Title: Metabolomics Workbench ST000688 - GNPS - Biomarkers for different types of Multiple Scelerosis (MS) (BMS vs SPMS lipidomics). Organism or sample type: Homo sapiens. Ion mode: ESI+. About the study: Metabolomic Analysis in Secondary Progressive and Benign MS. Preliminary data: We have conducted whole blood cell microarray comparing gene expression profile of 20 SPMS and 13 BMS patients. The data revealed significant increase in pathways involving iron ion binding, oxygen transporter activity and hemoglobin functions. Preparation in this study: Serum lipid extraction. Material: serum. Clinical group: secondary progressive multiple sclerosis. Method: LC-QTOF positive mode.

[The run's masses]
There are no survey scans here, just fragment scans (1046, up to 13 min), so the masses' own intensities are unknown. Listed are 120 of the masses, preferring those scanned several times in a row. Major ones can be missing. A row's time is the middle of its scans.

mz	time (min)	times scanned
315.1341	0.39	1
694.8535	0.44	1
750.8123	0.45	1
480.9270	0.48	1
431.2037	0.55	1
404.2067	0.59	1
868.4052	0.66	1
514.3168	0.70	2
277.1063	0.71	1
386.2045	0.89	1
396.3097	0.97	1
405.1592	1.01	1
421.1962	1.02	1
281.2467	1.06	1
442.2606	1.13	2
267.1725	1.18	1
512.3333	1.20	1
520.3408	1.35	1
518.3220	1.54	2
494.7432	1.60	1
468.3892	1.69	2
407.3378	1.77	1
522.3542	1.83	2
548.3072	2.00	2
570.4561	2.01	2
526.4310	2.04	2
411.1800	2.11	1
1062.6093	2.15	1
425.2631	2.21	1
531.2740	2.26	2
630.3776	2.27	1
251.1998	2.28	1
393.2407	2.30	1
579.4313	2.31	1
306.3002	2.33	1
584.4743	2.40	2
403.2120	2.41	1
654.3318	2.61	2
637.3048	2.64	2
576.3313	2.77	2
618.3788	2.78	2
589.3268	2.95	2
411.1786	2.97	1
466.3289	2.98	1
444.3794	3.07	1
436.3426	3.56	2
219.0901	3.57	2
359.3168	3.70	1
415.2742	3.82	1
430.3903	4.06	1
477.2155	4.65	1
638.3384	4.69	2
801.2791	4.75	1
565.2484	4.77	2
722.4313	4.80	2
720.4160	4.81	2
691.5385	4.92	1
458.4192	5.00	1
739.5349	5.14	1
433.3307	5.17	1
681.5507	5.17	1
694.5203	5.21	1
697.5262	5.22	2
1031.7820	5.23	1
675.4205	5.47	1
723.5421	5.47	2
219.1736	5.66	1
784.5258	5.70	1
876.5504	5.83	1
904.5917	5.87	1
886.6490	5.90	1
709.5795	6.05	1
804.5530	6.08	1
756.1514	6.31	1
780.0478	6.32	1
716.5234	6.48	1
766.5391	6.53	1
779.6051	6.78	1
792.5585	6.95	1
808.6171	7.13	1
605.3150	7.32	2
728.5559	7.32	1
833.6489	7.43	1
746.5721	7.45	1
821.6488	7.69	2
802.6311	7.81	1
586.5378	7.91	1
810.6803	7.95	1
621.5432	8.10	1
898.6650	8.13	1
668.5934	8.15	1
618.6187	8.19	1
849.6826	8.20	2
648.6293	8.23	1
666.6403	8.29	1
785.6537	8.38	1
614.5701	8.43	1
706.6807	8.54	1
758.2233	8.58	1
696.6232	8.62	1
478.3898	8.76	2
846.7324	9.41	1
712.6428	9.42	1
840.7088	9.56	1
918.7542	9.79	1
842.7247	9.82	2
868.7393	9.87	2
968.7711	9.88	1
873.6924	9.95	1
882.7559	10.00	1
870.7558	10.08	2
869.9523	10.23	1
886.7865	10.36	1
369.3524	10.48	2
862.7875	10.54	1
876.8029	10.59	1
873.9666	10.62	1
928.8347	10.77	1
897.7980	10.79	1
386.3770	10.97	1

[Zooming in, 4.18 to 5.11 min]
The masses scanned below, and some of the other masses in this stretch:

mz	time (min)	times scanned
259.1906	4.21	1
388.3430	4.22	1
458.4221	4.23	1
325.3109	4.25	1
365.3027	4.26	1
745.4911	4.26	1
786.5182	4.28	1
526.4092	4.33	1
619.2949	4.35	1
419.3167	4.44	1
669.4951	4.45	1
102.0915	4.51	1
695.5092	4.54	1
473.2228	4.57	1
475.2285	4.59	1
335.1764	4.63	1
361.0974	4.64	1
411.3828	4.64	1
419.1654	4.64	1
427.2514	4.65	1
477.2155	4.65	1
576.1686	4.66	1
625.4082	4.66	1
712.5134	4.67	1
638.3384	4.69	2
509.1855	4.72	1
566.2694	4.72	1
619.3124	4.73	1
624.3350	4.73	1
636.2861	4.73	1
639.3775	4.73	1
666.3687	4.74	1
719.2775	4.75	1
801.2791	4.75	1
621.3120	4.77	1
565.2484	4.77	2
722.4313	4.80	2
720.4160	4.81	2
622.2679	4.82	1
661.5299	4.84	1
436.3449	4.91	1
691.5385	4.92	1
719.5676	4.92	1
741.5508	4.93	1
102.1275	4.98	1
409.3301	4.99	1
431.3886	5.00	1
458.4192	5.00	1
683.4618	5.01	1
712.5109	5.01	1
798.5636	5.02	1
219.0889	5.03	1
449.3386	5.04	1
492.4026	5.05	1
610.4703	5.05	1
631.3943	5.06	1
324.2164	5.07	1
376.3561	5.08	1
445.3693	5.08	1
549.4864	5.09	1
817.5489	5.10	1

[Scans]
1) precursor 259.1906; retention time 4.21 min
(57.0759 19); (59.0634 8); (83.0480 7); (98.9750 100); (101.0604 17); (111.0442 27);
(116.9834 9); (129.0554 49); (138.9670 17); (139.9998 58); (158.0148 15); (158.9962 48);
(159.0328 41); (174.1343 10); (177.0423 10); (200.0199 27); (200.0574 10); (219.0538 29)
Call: C14H27O4+; most likely C14H26O4 as [M+H]+. No structure assigned. Some main peaks are unassigned, so the spectrum may be mixed.

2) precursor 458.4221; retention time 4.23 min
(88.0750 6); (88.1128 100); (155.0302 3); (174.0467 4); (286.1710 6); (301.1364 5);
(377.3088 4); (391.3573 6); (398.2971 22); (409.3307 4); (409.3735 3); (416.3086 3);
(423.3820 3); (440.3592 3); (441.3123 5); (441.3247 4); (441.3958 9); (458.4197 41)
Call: Small ions: 88.1128 C5H14N+, 88.0750 C4H10NO+. Tentative formulas, best first: C27H56NO4+ 0.72. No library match.

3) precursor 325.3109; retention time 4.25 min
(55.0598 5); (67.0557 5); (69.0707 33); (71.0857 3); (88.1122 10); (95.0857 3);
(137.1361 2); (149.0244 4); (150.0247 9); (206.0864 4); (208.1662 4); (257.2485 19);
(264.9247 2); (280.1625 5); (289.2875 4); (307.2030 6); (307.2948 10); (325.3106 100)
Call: Mass differences fit C5H8 to 257.2485. Tentative composition C21H41O2+.

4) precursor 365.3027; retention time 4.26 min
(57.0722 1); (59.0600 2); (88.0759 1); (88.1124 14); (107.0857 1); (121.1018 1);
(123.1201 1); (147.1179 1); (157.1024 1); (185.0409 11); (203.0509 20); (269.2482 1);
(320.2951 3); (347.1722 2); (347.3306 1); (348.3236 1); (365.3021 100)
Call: Small ions: 147.1179 C11H15+, 88.1124 C5H14N+, 88.0759 C4H10NO+, 59.0600 C2H7N2+. Formula: undetermined. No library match.

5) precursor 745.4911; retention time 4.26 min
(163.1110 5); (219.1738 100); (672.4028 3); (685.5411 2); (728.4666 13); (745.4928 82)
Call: Mass differences fit NH3 to 728.4666. [M+NH4]+ of C44H61N3O6; best candidate, uncertain: CC(C)(C)c1cc(Cn2c(=O)n(Cc3cc(C(C)(C)C)c(O)c(C(C)(C)C)c3)c(=O)n(Cc3cc(C(C)(C)C)c(O)c(C(C)(C)C)c3)c2=O)ccc1O. Estimated probability 0.67. Class: Benzene and substituted derivatives.
Chance of each structure for C44H61N3O6 [M+NH4]+: CC(C)(C)c1cc(Cn2c(=O)n(Cc3cc(C(C)(C)C)c(O)c(C(C)(C)C)c3)c(=O)n(Cc3cc(C(C)(C)C)c(O)c(C(C)(C)C)c3)c2=O)ccc1O, p=0.67 | other, p=0.33

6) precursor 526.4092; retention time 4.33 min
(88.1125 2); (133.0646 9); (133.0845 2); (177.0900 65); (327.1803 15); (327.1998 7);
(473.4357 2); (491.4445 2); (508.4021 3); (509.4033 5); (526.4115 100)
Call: Tentative formulas, best first: C30H56NO6+ 0.86; C28H57NNaO6+ 0.13. Top candidate: [M+H]+ of C30H55NO6. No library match.

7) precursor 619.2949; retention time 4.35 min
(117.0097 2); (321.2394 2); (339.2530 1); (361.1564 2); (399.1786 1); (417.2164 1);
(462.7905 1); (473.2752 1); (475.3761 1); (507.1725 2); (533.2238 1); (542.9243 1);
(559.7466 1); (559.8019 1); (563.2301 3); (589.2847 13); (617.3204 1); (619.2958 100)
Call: Mass differences fit CH2O to 589.2847, C4H8 to 563.2301. Formula: undetermined. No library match.

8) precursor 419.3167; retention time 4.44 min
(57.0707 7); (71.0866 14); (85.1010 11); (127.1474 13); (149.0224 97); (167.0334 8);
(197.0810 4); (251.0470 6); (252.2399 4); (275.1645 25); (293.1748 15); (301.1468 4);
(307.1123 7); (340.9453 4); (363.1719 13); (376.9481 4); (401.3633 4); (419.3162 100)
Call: Likely Diisononyl phthalate, CC(C)CCCCCCOC(=O)c1ccccc1C(=O)OCCCCCCC(C)C or a close isomer (C26H42O4, [M+H]+). Estimated probability 0.73. Class: Benzene and substituted derivatives.

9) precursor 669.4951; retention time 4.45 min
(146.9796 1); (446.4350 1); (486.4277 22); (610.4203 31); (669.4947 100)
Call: Mass differences fit C3H9N to 610.4203. A weak lead: SM 30:1;O2, C35H71N2O6P, [M+Na]+. Estimated probability 0.54.

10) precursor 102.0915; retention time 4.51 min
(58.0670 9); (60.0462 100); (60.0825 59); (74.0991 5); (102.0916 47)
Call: Tentative composition C5H12NO+.

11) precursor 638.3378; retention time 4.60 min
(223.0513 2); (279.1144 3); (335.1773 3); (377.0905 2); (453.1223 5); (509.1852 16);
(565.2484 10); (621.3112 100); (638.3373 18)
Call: Mass differences fit NH3 to 621.3112. Tentative composition C33H54NO7P2+. Estimated probability 0.59.
Chance of each structure for C33H50O7P2 [M+NH4]+: CC(C)(C)c1ccc(OP2OCC3(CO2)COP(=O)(Oc2ccc(C(C)(C)C)cc2C(C)(C)C)OC3)c(C(C)(C)C)c1, p=0.39 | other, p=0.61

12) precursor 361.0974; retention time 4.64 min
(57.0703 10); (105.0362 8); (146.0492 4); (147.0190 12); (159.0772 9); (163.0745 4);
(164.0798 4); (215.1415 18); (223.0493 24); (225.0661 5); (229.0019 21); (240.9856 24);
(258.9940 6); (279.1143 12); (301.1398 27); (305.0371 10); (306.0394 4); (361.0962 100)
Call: Small ions: 57.0703 C4H9+. Formula: undetermined. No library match.

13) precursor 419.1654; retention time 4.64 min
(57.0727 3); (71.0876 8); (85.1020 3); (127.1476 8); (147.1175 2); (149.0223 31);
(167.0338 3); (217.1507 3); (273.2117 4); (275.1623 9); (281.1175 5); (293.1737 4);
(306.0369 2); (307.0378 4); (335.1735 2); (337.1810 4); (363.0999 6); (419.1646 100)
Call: Small ions: 147.1175 C11H15+, 127.1476 C9H19+, 85.1020 C6H13+. Formula: undetermined. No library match.

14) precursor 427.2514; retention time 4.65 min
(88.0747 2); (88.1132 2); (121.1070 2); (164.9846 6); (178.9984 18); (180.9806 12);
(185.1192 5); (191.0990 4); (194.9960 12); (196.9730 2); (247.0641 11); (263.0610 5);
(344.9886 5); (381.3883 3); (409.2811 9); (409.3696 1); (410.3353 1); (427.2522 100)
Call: Small ions: 88.1132 C5H14N+, 88.0747 C4H10NO+. Formula: undetermined. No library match.

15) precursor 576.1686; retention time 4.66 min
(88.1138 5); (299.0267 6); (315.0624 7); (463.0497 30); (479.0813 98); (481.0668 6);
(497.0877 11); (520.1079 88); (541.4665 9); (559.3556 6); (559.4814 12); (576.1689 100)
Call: Mass differences fit C4H8 to 520.1079. Tentative formulas, best first: C27H30NO13+ 0.13. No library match.

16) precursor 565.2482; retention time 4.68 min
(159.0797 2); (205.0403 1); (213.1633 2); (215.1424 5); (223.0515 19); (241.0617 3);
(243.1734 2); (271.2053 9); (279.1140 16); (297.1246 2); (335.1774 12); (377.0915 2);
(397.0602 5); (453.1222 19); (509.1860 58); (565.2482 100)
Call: Mass differences fit C4H8 to 509.1860. Tentative composition C29H43O7P2+. Estimated probability 0.58.

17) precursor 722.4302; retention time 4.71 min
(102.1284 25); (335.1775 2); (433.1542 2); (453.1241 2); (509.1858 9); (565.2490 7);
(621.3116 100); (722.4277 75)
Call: Small ions: 102.1284 C6H16N+. Tentative formulas, best first: C35H64NO14+ 0.13. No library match.

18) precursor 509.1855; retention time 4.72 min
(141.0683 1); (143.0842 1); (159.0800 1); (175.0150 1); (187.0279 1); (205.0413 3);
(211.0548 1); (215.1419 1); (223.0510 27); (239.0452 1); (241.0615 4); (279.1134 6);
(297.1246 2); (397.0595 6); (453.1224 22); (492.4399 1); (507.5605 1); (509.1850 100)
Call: Reads as metal adduct ion. Estimated probability 0.66.

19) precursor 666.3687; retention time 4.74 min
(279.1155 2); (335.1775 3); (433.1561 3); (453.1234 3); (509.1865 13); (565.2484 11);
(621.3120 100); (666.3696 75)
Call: Mass differences fit C2H7N to 621.3120. Tentative formulas, best first: C31H56NO14+ 0.26. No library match.

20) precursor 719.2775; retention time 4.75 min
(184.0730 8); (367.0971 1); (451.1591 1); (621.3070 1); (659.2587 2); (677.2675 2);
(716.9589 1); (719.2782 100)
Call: Mass differences fit C2H2O to 677.2675, C2H4O2 to 659.2587. Formula: undetermined. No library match.

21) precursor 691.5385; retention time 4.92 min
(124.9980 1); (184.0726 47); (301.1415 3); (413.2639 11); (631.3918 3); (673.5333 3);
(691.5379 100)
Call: A weak lead: SM 32:1;O3, C37H75N2O7P, [M+H]+. Estimated probability 0.67.

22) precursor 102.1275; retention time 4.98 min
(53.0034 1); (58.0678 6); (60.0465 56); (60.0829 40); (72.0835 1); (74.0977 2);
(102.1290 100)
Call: Tentative composition C6H16N+.

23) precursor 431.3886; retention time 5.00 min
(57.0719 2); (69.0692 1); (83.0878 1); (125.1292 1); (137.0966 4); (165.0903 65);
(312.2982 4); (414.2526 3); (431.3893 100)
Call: Tentative formulas, best first: C29H51O2+ 0.77. Top candidate: [M+H]+ of C29H50O2. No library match.

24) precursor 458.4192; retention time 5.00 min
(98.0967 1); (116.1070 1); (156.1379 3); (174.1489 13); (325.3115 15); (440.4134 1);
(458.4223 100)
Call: C27H56NO4+; most likely C27H55NO4 as [M+H]+. No structure assigned. Estimated probability 0.87. Class: Fatty Acyls. A better scan would help confirm this.

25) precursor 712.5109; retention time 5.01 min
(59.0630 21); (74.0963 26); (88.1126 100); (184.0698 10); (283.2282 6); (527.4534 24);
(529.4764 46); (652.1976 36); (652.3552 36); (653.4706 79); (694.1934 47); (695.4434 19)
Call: Small ions: 88.1126 C5H14N+, 74.0963 C4H12N+. Formula: undetermined. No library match.

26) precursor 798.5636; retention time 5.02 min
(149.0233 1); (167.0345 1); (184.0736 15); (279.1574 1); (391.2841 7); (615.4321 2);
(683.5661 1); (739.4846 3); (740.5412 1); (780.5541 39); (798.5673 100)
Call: Mass differences fit H2O to 780.5541. C44H81NO9P+; most likely C44H80NO9P as [M+H]+. No structure assigned. Estimated probability 0.90. Class: Glycerophospholipids.

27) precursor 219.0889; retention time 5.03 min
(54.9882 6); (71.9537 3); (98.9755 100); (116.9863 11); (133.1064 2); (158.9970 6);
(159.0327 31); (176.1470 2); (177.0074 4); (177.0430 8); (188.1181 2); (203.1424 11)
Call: Reads as metal adduct ion. Estimated probability 0.71.

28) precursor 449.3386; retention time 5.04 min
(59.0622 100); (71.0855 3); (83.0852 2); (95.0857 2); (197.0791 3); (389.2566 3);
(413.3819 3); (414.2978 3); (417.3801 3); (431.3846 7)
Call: Tentative composition C26H45N2O4+. A better scan would help confirm this.

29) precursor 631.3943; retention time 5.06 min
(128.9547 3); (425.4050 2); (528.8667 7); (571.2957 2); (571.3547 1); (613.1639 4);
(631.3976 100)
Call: Tentative composition C35H60KO7+. Another ion of the same compound would help confirm this.

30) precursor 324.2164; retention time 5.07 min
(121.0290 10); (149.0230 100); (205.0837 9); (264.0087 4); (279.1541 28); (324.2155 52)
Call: Composition C18H30NO4+; not identified further. Estimated probability 0.90. Class: Benzene and substituted derivatives. A better scan would help confirm this.
Chance of each structure for C18H26O4 [M+NH4]+: Dipentyl phthalate, CCCCCOC(=O)c1ccccc1C(=O)OCCCCC, p=0.28 | other, p=0.72

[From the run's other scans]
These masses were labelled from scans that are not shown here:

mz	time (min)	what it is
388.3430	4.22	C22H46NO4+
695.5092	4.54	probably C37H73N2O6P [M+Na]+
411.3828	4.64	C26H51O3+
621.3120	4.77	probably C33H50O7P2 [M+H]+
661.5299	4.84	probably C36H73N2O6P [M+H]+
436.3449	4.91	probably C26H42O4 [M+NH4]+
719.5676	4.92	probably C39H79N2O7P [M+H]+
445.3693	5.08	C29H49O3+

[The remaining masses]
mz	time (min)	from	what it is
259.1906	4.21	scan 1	probably C14H26O4 [M+H]+ (the spectrum may be mixed)
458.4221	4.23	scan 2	unknown
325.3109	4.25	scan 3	tentatively C21H41O2+
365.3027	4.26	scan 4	unknown
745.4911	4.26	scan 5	tentatively CC(C)(C)c1cc(Cn2c(=O)n(Cc3cc(C(C)(C)C)c(O)c(C(C)(C)C)c3)c(=O)n(Cc3cc(C(C)(C)C)c(O)c(C(C)(C)C)c3)c2=O)ccc1O, C44H61N3O6 [M+NH4]+, usually a lab contaminant
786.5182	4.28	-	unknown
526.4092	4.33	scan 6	unknown
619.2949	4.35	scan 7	unknown
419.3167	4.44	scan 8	likely Diisononyl phthalate or an isomer, C26H42O4 [M+H]+, usually a lab contaminant
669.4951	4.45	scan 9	tentatively SM 30:1;O2, C35H71N2O6P [M+Na]+
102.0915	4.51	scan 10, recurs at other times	tentatively C5H12NO+ (perhaps background, or a peak's tail)
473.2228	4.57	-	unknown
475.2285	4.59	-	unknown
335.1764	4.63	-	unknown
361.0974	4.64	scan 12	unknown
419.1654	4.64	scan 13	unknown
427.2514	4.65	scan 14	unknown
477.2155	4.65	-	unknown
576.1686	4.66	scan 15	unknown
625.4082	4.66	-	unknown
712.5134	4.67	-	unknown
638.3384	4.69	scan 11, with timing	probably [M+NH4]+ of the molecule that gives 621.3120 (C33H50O7P2)
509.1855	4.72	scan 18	probably a metal adduct ion
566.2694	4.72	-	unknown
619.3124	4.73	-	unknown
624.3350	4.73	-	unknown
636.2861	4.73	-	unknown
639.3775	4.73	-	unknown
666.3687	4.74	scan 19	unknown
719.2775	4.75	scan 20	unknown
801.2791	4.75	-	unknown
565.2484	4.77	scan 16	tentatively C29H43O7P2+
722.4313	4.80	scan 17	unknown
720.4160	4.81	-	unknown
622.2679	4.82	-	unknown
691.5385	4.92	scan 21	tentatively SM 32:1;O3, C37H75N2O7P [M+H]+
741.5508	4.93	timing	probably [M+Na]+ of the molecule that gives 719.5676 (C39H79N2O7P)
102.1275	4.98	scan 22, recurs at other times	tentatively C6H16N+ (perhaps background, or a peak's tail)
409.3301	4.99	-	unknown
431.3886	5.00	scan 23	unknown
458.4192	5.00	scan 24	probably C27H55NO4 [M+H]+
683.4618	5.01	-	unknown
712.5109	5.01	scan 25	unknown
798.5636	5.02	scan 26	probably C44H80NO9P [M+H]+
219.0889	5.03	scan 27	probably a metal adduct ion
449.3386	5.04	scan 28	tentatively C26H45N2O4+
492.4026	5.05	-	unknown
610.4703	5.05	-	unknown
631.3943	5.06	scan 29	tentatively C35H60KO7+
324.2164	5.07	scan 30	probably C18H30NO4+
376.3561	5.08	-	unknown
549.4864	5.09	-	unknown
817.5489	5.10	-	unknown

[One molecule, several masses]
- At 4.77 min, 2 masses probably come from one molecule, C33H50O7P2: 621.3120 [M+H]+ and 638.3384 [M+NH4]+.
- At 4.92 min, 2 masses probably come from one molecule, C39H79N2O7P: 719.5676 [M+H]+ and 741.5508 [M+Na]+.